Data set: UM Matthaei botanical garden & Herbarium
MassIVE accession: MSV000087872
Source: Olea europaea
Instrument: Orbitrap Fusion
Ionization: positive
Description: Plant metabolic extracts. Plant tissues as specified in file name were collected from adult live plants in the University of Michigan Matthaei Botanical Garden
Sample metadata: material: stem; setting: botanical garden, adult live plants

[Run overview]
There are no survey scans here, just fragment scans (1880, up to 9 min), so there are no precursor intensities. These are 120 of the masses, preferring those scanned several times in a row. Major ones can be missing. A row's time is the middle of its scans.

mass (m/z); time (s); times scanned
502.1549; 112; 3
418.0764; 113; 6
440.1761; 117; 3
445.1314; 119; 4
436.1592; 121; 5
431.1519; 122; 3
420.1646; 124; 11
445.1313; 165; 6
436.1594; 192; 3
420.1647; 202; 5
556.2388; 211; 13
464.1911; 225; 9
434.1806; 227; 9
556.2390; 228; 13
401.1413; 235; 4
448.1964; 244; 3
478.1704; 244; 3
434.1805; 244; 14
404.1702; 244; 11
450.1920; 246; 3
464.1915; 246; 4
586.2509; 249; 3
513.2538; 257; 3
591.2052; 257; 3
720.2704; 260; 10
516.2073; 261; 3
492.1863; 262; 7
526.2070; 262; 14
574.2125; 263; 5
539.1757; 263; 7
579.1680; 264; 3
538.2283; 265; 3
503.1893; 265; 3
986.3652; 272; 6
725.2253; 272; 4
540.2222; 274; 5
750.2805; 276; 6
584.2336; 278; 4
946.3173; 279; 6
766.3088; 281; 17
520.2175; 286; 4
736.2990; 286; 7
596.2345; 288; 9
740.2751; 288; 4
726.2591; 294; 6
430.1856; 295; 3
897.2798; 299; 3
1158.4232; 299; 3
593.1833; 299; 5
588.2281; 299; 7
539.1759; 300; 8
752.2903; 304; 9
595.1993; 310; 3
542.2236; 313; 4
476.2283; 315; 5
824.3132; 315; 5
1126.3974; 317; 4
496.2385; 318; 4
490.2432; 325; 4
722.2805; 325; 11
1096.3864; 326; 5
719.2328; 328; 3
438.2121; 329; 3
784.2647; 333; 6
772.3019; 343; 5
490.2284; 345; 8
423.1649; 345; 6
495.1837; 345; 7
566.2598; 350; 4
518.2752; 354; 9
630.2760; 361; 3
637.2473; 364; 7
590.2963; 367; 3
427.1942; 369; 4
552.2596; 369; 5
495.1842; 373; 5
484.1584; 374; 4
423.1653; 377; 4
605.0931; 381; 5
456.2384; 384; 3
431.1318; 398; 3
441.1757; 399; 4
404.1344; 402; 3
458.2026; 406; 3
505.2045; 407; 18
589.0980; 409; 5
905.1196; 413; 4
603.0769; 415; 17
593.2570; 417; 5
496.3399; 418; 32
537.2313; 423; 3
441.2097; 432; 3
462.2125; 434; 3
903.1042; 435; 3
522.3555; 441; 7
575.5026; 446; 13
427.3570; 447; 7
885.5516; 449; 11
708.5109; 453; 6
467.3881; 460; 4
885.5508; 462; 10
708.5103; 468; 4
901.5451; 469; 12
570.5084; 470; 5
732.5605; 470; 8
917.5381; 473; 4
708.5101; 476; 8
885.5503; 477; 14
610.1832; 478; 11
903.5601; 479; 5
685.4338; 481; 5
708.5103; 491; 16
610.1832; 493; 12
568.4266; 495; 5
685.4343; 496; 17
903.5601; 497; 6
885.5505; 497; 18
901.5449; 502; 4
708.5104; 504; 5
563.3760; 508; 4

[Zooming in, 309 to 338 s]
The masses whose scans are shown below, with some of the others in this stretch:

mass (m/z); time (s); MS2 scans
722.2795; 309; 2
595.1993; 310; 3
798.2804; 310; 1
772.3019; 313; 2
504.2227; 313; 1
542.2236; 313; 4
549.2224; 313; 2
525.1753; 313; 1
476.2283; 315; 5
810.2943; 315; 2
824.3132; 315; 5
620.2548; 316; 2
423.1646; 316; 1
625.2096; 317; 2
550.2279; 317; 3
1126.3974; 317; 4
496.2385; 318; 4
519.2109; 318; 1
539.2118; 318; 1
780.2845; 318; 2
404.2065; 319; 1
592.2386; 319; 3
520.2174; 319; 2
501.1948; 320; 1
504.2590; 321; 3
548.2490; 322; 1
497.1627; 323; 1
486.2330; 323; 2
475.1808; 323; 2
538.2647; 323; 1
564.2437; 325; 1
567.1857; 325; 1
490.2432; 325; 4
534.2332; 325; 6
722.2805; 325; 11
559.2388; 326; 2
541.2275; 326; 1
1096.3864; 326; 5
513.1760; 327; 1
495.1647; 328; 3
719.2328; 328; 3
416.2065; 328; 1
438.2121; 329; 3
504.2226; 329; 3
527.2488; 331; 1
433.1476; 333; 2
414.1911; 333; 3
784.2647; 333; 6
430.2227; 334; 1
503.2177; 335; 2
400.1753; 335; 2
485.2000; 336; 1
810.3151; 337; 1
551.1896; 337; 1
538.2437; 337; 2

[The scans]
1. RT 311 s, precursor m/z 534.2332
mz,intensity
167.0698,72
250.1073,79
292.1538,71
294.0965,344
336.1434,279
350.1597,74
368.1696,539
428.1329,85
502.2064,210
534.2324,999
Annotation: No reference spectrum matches. Candidate ion formulas, none certain: C27H36NO10+, score 0.86. If C27H36NO10+: fragment formulas: 502.2064 C26H32NO9+, 368.1696 C18H26NO7+, 350.1597 C18H24NO6+, 336.1434 C17H22NO6+, 294.0965 C14H16NO6+, 292.1538 C16H22NO4+, 250.1073 C13H16NO4+, 167.0698 C9H11O3+. Precursor loses CH4O to 502.2064.

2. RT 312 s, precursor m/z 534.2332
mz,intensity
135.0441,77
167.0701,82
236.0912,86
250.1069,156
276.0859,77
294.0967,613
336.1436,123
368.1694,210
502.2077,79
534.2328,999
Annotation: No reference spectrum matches. Candidate ion formulas, none certain: C27H36NO10+, score 0.83. If C27H36NO10+: peaks explained: 502.2077 C26H32NO9+, 368.1694 C18H26NO7+, 336.1436 C17H22NO6+, 294.0967 C14H16NO6+, 276.0859 C14H14NO5+, 250.1069 C13H16NO4+, 236.0912 C12H14NO4+, 167.0701 C9H11O3+, 135.0441 C8H7O2+. Precursor loses CH4O to 502.2077.

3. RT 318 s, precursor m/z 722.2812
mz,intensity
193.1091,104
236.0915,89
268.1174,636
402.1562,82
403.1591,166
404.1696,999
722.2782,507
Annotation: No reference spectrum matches. No formula scored well.

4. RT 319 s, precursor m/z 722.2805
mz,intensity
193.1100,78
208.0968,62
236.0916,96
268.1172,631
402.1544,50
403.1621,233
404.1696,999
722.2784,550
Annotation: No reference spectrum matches. Candidate ion formulas, none certain: C38H44NO13+, score 0.40.

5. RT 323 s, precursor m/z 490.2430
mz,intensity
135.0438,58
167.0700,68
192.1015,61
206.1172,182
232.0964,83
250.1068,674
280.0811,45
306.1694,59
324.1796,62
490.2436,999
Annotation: The ion is best explained as C26H36NO8+.
Annotated peaks:
  m/z 135.0438 C8H7O2+
  m/z 167.0700 C9H11O3+
  m/z 192.1015 C11H14NO2+
  m/z 206.1172 C12H16NO2+
  m/z 232.0964 C13H14NO3+
  m/z 250.1068 C13H16NO4+
  m/z 280.0811 C13H14NO6+
  m/z 306.1694 C17H24NO4+
  m/z 324.1796 C17H26NO5+
  m/z 490.2436 C26H36NO8+ (precursor)

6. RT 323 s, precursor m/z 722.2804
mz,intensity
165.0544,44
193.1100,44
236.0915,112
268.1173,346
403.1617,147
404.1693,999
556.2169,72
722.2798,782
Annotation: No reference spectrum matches. Candidate ion formulas, none certain: C38H44NO13+, score 0.45.

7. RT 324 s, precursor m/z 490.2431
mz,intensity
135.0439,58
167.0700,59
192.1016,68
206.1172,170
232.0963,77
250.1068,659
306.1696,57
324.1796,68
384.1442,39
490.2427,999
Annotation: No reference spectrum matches. Candidate ion formulas, none certain: C26H36NO8+, score 0.87. If C26H36NO8+: assigned ions: 324.1796 C17H26NO5+, 306.1696 C17H24NO4+, 250.1068 C13H16NO4+, 232.0963 C13H14NO3+, 206.1172 C12H16NO2+, 192.1016 C11H14NO2+, 167.0700 C9H11O3+, 135.0439 C8H7O2+.

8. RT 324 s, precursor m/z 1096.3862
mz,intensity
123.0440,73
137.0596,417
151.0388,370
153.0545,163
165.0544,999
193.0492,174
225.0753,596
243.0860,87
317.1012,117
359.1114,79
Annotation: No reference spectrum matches. No formula scored well. Fragments with one fitting formula: 153.0545 C8H9O3+, 123.0440 C7H7O2+.

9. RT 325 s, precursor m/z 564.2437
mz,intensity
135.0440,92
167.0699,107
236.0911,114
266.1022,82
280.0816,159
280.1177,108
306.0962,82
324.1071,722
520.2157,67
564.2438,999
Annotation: Ion formula probably C28H38NO11+. Estimated probability 0.75.
Annotated peaks:
  m/z 135.0440 C8H7O2+
  m/z 167.0699 C9H11O3+
  m/z 236.0911 C12H14NO4+
  m/z 266.1022 C13H16NO5+
  m/z 280.0816 C13H14NO6+
  m/z 280.1177 C14H18NO5+
  m/z 306.0962 C15H16NO6+
  m/z 324.1071 C15H18NO7+
  m/z 520.2157 C26H34NO10+ (C2H4O lost)
  m/z 564.2438 C28H38NO11+ (precursor)

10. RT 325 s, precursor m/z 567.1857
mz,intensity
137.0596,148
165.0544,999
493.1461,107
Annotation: Ion formula probably C30H31O11+. Estimated probability 0.73.
Annotated peaks:
  m/z 137.0596 C8H9O2+
  m/z 165.0544 C9H9O3+

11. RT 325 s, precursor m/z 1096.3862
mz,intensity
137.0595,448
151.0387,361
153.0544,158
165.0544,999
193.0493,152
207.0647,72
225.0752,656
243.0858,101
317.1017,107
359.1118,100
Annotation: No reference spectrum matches. No formula scored well. Fragments with one fitting formula: 153.0544 C8H9O3+.

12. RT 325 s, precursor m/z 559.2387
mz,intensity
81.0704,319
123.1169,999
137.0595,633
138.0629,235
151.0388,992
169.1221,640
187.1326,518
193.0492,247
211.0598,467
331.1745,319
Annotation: Ion C26H39O13+, likely [M+H]+ of C26H38O13; structure open. Estimated probability 0.95.
Annotated peaks:
  m/z 81.0704 C6H9+
  m/z 123.1169 C9H15+
  m/z 137.0595 C8H9O2+
  m/z 151.0388 C8H7O3+
  m/z 169.1221 C10H17O2+
  m/z 187.1326 C10H19O3+
  m/z 193.0492 C10H9O4+
  m/z 211.0598 C10H11O5+
  m/z 331.1745 C16H27O7+

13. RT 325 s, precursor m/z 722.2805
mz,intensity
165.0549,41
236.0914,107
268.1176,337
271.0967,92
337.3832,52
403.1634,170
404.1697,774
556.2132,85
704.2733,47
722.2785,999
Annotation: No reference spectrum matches. Candidate ion formulas, none certain: C38H44NO13+, score 0.76. The first would be C38H43NO13 as [M+H]+. If C38H44NO13+: fragments: 404.1697 C21H26NO7+, 271.0967 C16H15O4+, 268.1176 C13H18NO5+, 236.0914 C12H14NO4+, 165.0549 C9H9O3+.

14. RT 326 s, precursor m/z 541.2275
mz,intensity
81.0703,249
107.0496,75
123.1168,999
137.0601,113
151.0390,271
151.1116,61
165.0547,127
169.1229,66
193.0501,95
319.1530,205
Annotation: Comes out with scan 12, and the two masses fit one molecule, C26H38O13, as [M+H]+ there and [M+H-H2O]+ here. That would make the ion C26H37O12+.
Annotated peaks:
  m/z 81.0703 C6H9+
  m/z 107.0496 C7H7O+
  m/z 123.1168 C9H15+
  m/z 137.0601 C8H9O2+
  m/z 151.0390 C8H7O3+
  m/z 151.1116 C10H15O+
  m/z 165.0547 C9H9O3+
  m/z 169.1229 C10H17O2+
  m/z 193.0501 C10H9O4+
  m/z 319.1530 C18H23O5+

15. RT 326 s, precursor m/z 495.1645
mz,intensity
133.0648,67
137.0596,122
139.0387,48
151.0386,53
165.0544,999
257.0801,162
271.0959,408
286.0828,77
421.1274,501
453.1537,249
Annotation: Ion formula probably C27H27O9+. Estimated probability 0.69.
Annotated peaks:
  m/z 133.0648 C9H9O+
  m/z 137.0596 C8H9O2+
  m/z 139.0387 C7H7O3+
  m/z 151.0386 C8H7O3+
  m/z 165.0544 C9H9O3+
  m/z 257.0801 C15H13O4+
  m/z 271.0959 C16H15O4+
  m/z 421.1274 C24H21O7+ (C3H6O2 lost)
  m/z 453.1537 C25H25O8+ (C2H2O lost)

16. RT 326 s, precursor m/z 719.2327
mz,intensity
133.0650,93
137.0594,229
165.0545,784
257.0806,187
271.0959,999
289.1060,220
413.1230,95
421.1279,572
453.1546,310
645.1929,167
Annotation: Ion formula probably C38H39O14+. Estimated probability 0.69.
Annotated peaks:
  m/z 133.0650 C9H9O+
  m/z 137.0594 C8H9O2+
  m/z 165.0545 C9H9O3+
  m/z 257.0806 C15H13O4+
  m/z 271.0959 C16H15O4+
  m/z 289.1060 C16H17O5+
  m/z 413.1230 C22H21O8+
  m/z 421.1279 C24H21O7+
  m/z 453.1546 C25H25O8+

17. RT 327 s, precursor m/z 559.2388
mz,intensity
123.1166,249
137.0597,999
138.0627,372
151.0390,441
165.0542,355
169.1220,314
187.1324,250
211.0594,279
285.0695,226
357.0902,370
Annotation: Ion formula probably C26H39O13+. Estimated probability 0.57.
Annotated peaks:
  m/z 123.1166 C9H15+
  m/z 137.0597 C8H9O2+
  m/z 151.0390 C8H7O3+
  m/z 165.0542 C9H9O3+
  m/z 169.1220 C10H17O2+
  m/z 187.1324 C10H19O3+
  m/z 211.0594 C10H11O5+
Candidates for C26H38O13 [M+H]+, with the chance of each:
  C=CC1C(OC2OC(COC(=O)C(C)=CCCC(C)CCO)C(O)C(O)C2O)OC=C(C(=O)O)C1CC(=O)O (10%)
  CC=C1C(OC2OC(CO)C(O)C(O)C2O)OC=C2C(=O)OCC(C)C3(O)C(O)CC(C)C3COC(=O)CC21 (4%)
  something else (86%)

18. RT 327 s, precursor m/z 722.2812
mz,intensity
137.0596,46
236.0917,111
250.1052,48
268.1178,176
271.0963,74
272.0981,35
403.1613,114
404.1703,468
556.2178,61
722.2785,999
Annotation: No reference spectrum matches. Candidate ion formulas, none certain: C38H44NO13+, score 0.24. Fragments with one fitting formula: 137.0596 C8H9O2+.

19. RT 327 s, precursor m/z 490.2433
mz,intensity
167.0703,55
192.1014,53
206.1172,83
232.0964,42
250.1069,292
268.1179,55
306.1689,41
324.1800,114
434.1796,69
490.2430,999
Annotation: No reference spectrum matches. Candidate ion formulas, none certain: C26H36NO8+, score 0.78. If C26H36NO8+: assigned product ions: 434.1796 C22H28NO8+, 324.1800 C17H26NO5+, 306.1689 C17H24NO4+, 268.1179 C13H18NO5+, 250.1069 C13H16NO4+, 232.0964 C13H14NO3+, 206.1172 C12H16NO2+, 192.1014 C11H14NO2+, 167.0703 C9H11O3+. Precursor loses C4H8 to 434.1796.

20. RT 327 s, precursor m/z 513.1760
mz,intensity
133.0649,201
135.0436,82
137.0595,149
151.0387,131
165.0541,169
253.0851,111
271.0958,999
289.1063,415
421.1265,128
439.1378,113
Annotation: Ion formula probably C27H29O10+. This scan alone may not settle the call. Estimated probability 0.76.
Annotated peaks:
  m/z 133.0649 C9H9O+
  m/z 135.0436 C8H7O2+
  m/z 137.0595 C8H9O2+
  m/z 151.0387 C8H7O3+
  m/z 165.0541 C9H9O3+
  m/z 253.0851 C16H13O3+
  m/z 271.0958 C16H15O4+
  m/z 289.1063 C16H17O5+
  m/z 421.1265 C24H21O7+ (C3H8O3 lost)
  m/z 439.1378 C24H23O8+ (C3H6O2 lost)

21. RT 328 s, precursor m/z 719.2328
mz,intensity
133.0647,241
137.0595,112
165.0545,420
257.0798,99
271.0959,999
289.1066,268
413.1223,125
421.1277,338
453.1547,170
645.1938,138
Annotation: Ion formula probably C38H39O14+. Estimated probability 0.69.
Annotated peaks:
  m/z 133.0647 C9H9O+
  m/z 137.0595 C8H9O2+
  m/z 165.0545 C9H9O3+
  m/z 257.0798 C15H13O4+
  m/z 271.0959 C16H15O4+
  m/z 289.1066 C16H17O5+
  m/z 413.1223 C22H21O8+
  m/z 421.1277 C24H21O7+
  m/z 453.1547 C25H25O8+
  m/z 645.1938 C35H33O12+ (C3H6O2 lost)

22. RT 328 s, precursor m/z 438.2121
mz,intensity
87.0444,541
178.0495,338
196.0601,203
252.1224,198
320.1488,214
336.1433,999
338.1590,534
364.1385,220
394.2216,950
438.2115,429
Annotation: Ion formula probably C22H32NO8+. Estimated probability 0.83.
Annotated peaks:
  m/z 87.0444 C4H7O2+
  m/z 178.0495 C9H8NO3+
  m/z 196.0601 C9H10NO4+
  m/z 252.1224 C13H18NO4+
  m/z 320.1488 C17H22NO5+
  m/z 336.1433 C17H22NO6+
  m/z 338.1590 C17H24NO6+
  m/z 364.1385 C18H22NO7+ (C4H10O lost)
  m/z 394.2216 C21H32NO6+ (CO2 lost)
  m/z 438.2115 C22H32NO8+ (precursor)

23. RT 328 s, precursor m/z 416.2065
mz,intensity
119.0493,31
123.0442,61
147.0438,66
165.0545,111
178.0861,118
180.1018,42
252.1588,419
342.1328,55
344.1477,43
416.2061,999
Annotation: Ion formula probably C23H30NO6+. Estimated probability 0.66.
Annotated peaks:
  m/z 119.0493 C8H7O+
  m/z 123.0442 C7H7O2+
  m/z 147.0438 C9H7O2+
  m/z 165.0545 C9H9O3+
  m/z 178.0861 C10H12NO2+
  m/z 180.1018 C10H14NO2+
  m/z 252.1588 C14H22NO3+
  m/z 342.1328 C19H20NO5+ (C4H10O lost)
  m/z 344.1477 C19H22NO5+ (C4H8O lost)
  m/z 416.2061 C23H30NO6+ (precursor)

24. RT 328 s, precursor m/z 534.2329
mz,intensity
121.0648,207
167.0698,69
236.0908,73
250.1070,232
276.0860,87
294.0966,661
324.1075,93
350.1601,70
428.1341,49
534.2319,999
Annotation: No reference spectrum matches. Candidate ion formulas, none certain: C27H36NO10+, score 0.81. If C27H36NO10+: assigned ions: 350.1601 C18H24NO6+, 324.1075 C15H18NO7+, 294.0966 C14H16NO6+, 276.0860 C14H14NO5+, 250.1070 C13H16NO4+, 236.0908 C12H14NO4+, 167.0698 C9H11O3+, 121.0648 C8H9O+.

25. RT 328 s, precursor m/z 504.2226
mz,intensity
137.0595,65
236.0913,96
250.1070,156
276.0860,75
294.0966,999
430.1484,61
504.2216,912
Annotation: Formula only (level 4): ion C26H34NO9+; adduct uncertain.
Annotated peaks:
  m/z 137.0595 C8H9O2+
  m/z 236.0913 C12H14NO4+
  m/z 250.1070 C13H16NO4+
  m/z 276.0860 C14H14NO5+
  m/z 294.0966 C14H16NO6+
  m/z 430.1484 C22H24NO8+ (C4H10O lost)
  m/z 504.2216 C26H34NO9+ (precursor)

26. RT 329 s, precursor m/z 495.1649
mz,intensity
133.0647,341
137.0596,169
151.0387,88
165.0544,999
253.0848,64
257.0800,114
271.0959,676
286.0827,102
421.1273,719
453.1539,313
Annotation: Ion formula probably C27H27O9+. Estimated probability 0.69.
Annotated peaks:
  m/z 133.0647 C9H9O+
  m/z 137.0596 C8H9O2+
  m/z 151.0387 C8H7O3+
  m/z 165.0544 C9H9O3+
  m/z 253.0848 C16H13O3+
  m/z 257.0800 C15H13O4+
  m/z 271.0959 C16H15O4+
  m/z 286.0827 C16H14O5+•
  m/z 421.1273 C24H21O7+ (C3H6O2 lost)
  m/z 453.1539 C25H25O8+ (C2H2O lost)

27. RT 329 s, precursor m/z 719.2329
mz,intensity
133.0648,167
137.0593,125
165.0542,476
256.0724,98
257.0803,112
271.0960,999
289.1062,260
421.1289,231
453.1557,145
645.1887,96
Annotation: Ion formula probably C38H39O14+. Estimated probability 0.69.
Annotated peaks:
  m/z 133.0648 C9H9O+
  m/z 137.0593 C8H9O2+
  m/z 165.0542 C9H9O3+
  m/z 257.0803 C15H13O4+
  m/z 271.0960 C16H15O4+
  m/z 289.1062 C16H17O5+
  m/z 421.1289 C24H21O7+

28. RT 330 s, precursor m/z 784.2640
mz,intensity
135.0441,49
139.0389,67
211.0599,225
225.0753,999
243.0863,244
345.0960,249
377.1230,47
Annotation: Ion C35H46NO19+, likely [M+NH4]+ of C35H42O19; structure open. Estimated probability 0.72.
Annotated peaks:
  m/z 135.0441 C8H7O2+
  m/z 139.0389 C7H7O3+
  m/z 211.0599 C10H11O5+
  m/z 225.0753 C11H13O5+
  m/z 243.0863 C11H15O6+
  m/z 345.0960 C18H17O7+
  m/z 377.1230 C19H21O8+

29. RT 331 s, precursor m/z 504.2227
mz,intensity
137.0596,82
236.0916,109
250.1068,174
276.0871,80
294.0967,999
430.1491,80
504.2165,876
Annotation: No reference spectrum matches. Candidate ion formulas, none certain: C26H34NO9+, score 0.89. If C26H34NO9+: assigned product ions: 430.1491 C22H24NO8+, 294.0967 C14H16NO6+, 276.0871 C14H14NO5+, 250.1068 C13H16NO4+, 236.0916 C12H14NO4+, 137.0596 C8H9O2+.

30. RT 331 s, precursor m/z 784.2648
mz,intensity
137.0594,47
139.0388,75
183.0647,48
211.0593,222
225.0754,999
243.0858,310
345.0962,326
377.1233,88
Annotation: Ion C35H46NO19+, likely [M+NH4]+ of C35H42O19; structure open. Estimated probability 0.73.
Annotated peaks:
  m/z 137.0594 C8H9O2+
  m/z 139.0388 C7H7O3+
  m/z 183.0647 C9H11O4+
  m/z 211.0593 C10H11O5+
  m/z 225.0754 C11H13O5+
  m/z 243.0858 C11H15O6+
  m/z 345.0962 C18H17O7+
  m/z 377.1233 C19H21O8+

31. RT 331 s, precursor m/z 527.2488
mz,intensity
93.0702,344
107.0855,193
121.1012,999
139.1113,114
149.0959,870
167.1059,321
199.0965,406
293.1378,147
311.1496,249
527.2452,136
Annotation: Ion C26H39O11+, likely [M+H]+ of C26H38O11; structure open. Estimated probability 0.82.
Annotated peaks:
  m/z 93.0702 C7H9+
  m/z 107.0855 C8H11+
  m/z 121.1012 C9H13+
  m/z 139.1113 C9H15O+
  m/z 149.0959 C10H13O+
  m/z 167.1059 C10H15O2+
  m/z 199.0965 C10H15O4+
  m/z 293.1378 C16H21O5+
  m/z 311.1496 C16H23O6+
  m/z 527.2452 C26H39O11+ (precursor)

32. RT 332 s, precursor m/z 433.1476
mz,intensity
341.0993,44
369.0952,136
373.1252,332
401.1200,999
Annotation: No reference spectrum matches. Candidate ion formulas, none certain: C20H26NaO9+, score 0.09. Precursor loses CH4O to 401.1200, C2H4O2 to 373.1252.

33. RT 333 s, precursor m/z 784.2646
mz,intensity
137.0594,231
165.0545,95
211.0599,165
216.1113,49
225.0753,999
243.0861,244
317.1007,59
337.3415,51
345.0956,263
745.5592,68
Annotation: Ion C35H46NO19+, likely [M+NH4]+ of C35H42O19; structure open. Estimated probability 0.72.
Annotated peaks:
  m/z 137.0594 C8H9O2+
  m/z 165.0545 C9H9O3+
  m/z 211.0599 C10H11O5+
  m/z 225.0753 C11H13O5+
  m/z 243.0861 C11H15O6+
  m/z 317.1007 C17H17O6+
  m/z 345.0956 C18H17O7+

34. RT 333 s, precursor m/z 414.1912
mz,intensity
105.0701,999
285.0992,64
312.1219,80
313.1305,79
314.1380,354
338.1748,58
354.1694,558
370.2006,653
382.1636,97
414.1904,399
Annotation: Composition C23H28NO6+; not identified further. Estimated probability 0.99.
Annotated peaks:
  m/z 105.0701 C8H9+
  m/z 312.1219 C18H18NO4+
  m/z 314.1380 C18H20NO4+
  m/z 338.1748 C21H24NO3+ (C2H4O3 lost)
  m/z 354.1694 C21H24NO4+ (C2H4O2 lost)
  m/z 370.2006 C22H28NO4+ (CO2 lost)
  m/z 382.1636 C22H24NO5+ (CH4O lost)
  m/z 414.1904 C23H28NO6+ (precursor)

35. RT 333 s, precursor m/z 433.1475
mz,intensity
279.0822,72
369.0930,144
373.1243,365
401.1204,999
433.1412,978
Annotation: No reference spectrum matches. Candidate ion formulas, none certain: C20H26NaO9+, score 0.11. Precursor loses CH4O to 401.1204.

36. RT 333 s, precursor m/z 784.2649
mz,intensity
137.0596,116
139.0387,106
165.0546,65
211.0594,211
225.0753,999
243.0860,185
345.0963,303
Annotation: Ion C35H46NO19+, likely [M+NH4]+ of C35H42O19; structure open. Estimated probability 0.73.
Annotated peaks:
  m/z 137.0596 C8H9O2+
  m/z 139.0387 C7H7O3+
  m/z 165.0546 C9H9O3+
  m/z 211.0594 C10H11O5+
  m/z 225.0753 C11H13O5+
  m/z 243.0860 C11H15O6+
  m/z 345.0963 C18H17O7+

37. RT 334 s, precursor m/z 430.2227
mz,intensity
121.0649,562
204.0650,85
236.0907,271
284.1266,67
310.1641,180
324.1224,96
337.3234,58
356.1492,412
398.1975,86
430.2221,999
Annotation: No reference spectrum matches. Candidate ion formulas, none certain: C24H32NO6+, score 0.75. If C24H32NO6+: assigned ions: 356.1492 C20H22NO5+, 310.1641 C16H24NO5+, 284.1266 C17H18NO3+, 236.0907 C12H14NO4+, 204.0650 C11H10NO3+, 121.0649 C8H9O+.

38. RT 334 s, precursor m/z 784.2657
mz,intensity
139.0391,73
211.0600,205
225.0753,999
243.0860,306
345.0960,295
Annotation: Ion C35H46NO19+, likely [M+NH4]+ of C35H42O19; structure open. Estimated probability 0.73.
Annotated peaks:
  m/z 139.0391 C7H7O3+
  m/z 211.0600 C10H11O5+
  m/z 225.0753 C11H13O5+
  m/z 243.0860 C11H15O6+
  m/z 345.0960 C18H17O7+

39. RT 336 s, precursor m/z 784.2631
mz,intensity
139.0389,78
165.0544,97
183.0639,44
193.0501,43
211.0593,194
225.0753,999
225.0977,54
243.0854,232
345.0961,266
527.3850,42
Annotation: Ion C35H46NO19+, likely [M+NH4]+ of C35H42O19; structure open. Estimated probability 0.72.
Annotated peaks:
  m/z 139.0389 C7H7O3+
  m/z 165.0544 C9H9O3+
  m/z 193.0501 C10H9O4+
  m/z 211.0593 C10H11O5+
  m/z 225.0753 C11H13O5+
  m/z 243.0854 C11H15O6+
  m/z 345.0961 C18H17O7+

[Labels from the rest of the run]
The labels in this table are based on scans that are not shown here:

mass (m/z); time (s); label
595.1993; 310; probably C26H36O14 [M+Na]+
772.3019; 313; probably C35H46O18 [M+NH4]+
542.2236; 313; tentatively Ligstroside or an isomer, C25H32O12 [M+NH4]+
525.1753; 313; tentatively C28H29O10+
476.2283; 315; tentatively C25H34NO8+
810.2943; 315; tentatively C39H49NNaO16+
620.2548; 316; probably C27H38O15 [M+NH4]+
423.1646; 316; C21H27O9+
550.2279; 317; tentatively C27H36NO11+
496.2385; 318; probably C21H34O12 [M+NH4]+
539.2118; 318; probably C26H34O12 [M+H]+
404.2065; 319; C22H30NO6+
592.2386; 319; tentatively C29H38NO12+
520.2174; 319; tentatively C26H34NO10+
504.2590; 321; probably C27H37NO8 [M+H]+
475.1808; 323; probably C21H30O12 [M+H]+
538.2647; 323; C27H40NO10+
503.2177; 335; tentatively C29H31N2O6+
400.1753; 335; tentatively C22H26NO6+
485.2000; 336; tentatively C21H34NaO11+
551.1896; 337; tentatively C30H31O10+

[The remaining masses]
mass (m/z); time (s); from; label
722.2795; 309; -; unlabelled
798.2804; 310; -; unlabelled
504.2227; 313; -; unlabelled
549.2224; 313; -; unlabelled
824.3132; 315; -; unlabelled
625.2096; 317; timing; probably [M+Na]+ of the molecule that gives 620.2548 (C27H38O15)
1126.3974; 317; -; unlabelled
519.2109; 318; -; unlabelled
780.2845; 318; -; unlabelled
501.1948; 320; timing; probably [M+Na]+ of the molecule that gives 496.2385 (C21H34O12)
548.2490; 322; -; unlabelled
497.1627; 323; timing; probably [M+Na]+ of the molecule that gives 475.1808 (C21H30O12)
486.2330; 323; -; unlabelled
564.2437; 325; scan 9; tentatively C28H38NO11+
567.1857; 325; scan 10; tentatively C30H31O11+
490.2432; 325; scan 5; C26H36NO8+
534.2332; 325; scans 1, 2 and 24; unlabelled
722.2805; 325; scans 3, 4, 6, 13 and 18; unlabelled
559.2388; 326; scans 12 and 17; probably C26H38O13 [M+H]+
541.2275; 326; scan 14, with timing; probably [M+H-H2O]+ of the molecule that gives 559.2388 (C26H38O13)
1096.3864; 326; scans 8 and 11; unlabelled
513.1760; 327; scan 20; tentatively C27H29O10+
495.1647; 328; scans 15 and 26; tentatively C27H27O9+
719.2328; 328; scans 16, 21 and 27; tentatively C38H39O14+
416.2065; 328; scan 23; tentatively C23H30NO6+
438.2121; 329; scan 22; tentatively C22H32NO8+
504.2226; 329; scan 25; C26H34NO9+
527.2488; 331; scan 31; probably C26H38O11 [M+H]+
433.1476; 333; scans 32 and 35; unlabelled
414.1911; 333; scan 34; C23H28NO6+
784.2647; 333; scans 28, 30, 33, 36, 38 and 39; probably C35H42O19 [M+NH4]+
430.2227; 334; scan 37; unlabelled
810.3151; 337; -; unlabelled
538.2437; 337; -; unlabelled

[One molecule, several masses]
- At 316 s, 2 masses probably come from one molecule, C27H38O15: 620.2548 [M+NH4]+ and 625.2096 [M+Na]+.
- At 318 s, 2 masses probably come from one molecule, C21H34O12: 496.2385 [M+NH4]+ and 501.1948 [M+Na]+.
- At 323 s, 2 masses probably come from one molecule, C21H30O12: 475.1808 [M+H]+ and 497.1627 [M+Na]+.
- At 326 s, 2 masses probably come from one molecule, C26H38O13: 559.2388 [M+H]+ and 541.2275 [M+H-H2O]+.